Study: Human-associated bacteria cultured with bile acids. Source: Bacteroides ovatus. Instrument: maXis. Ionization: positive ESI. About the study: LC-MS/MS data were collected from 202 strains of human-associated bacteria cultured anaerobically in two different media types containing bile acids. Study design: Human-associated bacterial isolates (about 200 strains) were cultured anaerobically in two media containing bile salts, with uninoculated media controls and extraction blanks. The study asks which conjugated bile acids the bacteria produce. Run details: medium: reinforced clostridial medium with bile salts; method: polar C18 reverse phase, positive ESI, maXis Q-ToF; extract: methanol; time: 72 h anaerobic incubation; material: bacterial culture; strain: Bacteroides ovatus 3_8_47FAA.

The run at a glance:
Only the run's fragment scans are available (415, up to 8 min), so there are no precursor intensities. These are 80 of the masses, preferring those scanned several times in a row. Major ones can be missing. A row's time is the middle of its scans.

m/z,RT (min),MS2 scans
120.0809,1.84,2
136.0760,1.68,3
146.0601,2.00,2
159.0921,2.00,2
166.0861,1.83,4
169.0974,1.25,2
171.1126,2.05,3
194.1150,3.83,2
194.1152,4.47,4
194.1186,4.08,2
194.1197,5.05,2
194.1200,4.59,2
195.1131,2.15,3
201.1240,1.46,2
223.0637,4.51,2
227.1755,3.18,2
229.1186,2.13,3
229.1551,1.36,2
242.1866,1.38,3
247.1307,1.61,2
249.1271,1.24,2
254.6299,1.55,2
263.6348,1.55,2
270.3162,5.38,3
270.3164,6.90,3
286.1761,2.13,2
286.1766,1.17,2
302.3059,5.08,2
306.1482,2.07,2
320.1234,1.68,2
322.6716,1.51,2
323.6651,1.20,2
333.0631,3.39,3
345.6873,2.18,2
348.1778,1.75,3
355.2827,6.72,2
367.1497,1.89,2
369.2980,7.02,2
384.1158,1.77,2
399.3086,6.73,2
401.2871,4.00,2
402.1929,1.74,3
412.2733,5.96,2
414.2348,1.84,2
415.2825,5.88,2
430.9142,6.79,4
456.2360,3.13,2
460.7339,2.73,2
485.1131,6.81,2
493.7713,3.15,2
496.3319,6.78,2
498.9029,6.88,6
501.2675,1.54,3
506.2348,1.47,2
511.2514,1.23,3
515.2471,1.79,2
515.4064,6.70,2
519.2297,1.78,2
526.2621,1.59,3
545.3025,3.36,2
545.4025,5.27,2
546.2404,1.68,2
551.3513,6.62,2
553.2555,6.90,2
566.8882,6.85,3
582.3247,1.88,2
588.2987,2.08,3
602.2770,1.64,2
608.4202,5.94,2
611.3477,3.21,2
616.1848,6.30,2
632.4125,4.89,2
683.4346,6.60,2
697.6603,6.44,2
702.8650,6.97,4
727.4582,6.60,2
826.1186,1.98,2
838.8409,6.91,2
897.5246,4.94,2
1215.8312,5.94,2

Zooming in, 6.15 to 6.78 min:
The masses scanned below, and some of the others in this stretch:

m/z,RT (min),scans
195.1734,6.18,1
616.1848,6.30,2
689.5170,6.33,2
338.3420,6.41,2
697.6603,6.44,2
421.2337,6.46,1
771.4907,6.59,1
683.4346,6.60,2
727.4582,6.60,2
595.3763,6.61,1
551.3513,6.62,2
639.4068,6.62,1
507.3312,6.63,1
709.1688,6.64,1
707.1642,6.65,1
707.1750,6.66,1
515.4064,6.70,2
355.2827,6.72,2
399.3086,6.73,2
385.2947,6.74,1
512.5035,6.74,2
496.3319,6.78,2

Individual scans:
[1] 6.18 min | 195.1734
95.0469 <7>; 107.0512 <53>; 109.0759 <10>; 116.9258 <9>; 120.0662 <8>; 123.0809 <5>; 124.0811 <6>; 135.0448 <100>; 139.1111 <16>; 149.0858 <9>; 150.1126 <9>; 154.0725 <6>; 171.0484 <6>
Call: Composition C13H23O+; not identified further. A better scan would help confirm this. Much of the strong signal is not assigned to this ion.

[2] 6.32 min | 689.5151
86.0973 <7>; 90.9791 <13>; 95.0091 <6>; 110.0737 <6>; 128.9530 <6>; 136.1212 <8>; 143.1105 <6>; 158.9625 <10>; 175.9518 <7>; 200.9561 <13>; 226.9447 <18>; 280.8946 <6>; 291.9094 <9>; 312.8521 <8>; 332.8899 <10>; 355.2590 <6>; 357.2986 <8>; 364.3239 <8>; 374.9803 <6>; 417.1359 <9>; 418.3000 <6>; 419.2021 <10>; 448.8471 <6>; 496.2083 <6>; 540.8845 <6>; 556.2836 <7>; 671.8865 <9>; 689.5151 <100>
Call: Likely inorganic or metal-containing ion. Estimated probability 0.65.

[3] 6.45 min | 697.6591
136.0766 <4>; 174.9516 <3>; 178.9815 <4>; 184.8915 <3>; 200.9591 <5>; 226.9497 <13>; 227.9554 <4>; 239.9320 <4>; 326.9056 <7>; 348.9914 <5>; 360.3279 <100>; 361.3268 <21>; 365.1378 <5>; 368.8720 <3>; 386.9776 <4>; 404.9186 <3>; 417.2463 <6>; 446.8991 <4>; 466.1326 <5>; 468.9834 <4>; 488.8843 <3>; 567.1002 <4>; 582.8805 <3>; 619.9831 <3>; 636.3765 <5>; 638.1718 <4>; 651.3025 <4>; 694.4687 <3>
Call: Composition C44H86N2NaO2+; not identified further. A better scan would help confirm this. Estimated probability 0.96.
Peak formulas, by exact mass: 360.3279 C24H42NO+

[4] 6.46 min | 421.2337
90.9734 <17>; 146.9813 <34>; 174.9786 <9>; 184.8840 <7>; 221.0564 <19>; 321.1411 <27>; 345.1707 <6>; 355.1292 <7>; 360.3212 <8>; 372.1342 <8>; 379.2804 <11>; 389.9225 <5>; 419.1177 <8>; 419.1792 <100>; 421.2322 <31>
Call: Composition C18H39NaO7P+; not identified further. A better scan would help confirm this.

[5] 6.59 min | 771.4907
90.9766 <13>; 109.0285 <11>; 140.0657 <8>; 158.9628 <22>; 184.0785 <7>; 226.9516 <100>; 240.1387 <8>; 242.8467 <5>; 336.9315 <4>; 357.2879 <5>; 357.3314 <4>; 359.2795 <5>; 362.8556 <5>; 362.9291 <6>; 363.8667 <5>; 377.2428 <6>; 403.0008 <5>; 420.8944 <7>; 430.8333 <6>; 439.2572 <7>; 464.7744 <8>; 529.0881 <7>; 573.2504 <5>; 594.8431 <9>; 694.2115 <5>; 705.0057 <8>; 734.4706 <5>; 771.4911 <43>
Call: Best ion formula, uncertain: C40H72N2O10P+. A better scan would help confirm this. Much of the strong signal is not assigned to this ion.

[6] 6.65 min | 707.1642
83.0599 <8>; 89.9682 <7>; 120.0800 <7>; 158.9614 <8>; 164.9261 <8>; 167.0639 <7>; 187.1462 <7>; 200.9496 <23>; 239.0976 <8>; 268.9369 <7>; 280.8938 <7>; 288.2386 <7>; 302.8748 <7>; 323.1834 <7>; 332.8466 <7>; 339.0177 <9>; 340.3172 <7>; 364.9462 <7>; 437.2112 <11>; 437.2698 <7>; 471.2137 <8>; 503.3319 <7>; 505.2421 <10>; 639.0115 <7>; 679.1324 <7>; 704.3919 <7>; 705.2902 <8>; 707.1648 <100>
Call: Neutral losses: C2H4 to 679.1324. By mass alone: 120.0800 C8H10N+, 83.0599 C4H7N2+.

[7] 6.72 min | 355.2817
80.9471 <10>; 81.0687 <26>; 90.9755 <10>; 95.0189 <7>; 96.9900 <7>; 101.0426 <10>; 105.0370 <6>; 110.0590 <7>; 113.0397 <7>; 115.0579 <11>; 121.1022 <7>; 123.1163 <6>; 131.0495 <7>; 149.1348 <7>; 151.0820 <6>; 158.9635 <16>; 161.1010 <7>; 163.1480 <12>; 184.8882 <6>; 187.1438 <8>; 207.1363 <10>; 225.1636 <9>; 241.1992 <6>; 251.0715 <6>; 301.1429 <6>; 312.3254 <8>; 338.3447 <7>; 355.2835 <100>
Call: Best ion formula, uncertain: C21H39O4+. A better scan would help confirm this.

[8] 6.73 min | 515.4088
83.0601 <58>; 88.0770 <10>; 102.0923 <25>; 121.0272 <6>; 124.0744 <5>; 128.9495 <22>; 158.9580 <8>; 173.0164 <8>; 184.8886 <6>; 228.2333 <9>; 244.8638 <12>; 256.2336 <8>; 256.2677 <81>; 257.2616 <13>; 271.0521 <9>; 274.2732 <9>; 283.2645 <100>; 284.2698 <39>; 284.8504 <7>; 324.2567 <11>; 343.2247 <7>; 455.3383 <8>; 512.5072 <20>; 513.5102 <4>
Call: By mass alone: 102.0923 C5H12NO+, 83.0601 C4H7N2+.

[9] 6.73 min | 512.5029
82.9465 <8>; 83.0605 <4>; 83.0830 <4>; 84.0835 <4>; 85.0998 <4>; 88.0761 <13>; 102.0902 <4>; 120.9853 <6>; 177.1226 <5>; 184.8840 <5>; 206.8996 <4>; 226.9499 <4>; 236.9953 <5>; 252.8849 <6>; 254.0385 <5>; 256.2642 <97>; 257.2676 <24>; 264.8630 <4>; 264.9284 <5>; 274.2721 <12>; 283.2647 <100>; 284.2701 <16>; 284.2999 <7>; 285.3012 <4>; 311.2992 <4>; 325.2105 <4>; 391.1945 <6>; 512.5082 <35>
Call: Composition C32H66NO3+; not identified further. A better scan would help confirm this. Estimated probability 0.94.
Peak formulas, by exact mass: 512.5082 C32H66NO3+ precursor; 283.2647 C18H35O2+; 256.2642 C16H34NO+; 88.0761 C4H10NO+

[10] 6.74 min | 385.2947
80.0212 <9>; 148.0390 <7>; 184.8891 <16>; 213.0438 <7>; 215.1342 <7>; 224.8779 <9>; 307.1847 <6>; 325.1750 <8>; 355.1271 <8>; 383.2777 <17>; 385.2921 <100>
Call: Likely siloxane background ion. A better scan would help confirm this. Estimated probability 0.77.

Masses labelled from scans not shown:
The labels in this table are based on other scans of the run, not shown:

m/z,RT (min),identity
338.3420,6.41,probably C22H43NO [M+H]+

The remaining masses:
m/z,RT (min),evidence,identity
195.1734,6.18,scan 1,probably C13H23O+ (the spectrum may be mixed)
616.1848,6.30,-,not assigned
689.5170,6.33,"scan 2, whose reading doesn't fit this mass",not assigned
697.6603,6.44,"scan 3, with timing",probably [2M+Na]+ of the molecule that gives 338.3420 (C22H43NO)
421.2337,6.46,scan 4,probably C18H39NaO7P+
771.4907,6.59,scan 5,tentatively C40H72N2O10P+ (the spectrum may be mixed)
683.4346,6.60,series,"probably a PEG-type polymer or detergent, one of a series 44.026 Da apart in neutral mass"
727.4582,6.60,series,"probably a PEG-type polymer or detergent, one of a series 44.026 Da apart in neutral mass"
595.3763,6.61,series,"probably a PEG-type polymer or detergent, one of a series 44.026 Da apart in neutral mass"
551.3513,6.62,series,"probably a PEG-type polymer or detergent, one of a series 44.026 Da apart in neutral mass"
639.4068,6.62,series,"probably a PEG-type polymer or detergent, one of a series 44.026 Da apart in neutral mass"
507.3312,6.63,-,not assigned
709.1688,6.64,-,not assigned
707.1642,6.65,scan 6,not assigned
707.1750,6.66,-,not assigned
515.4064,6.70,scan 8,not assigned
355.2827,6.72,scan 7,tentatively C21H39O4+
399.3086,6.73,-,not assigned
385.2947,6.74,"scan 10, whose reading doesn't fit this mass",not assigned
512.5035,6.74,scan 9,probably C32H66NO3+
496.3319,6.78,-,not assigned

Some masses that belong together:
- At 6.41 min, 2 masses probably come from one molecule, C22H43NO: 338.3420 [M+H]+ and 697.6603 [2M+Na]+.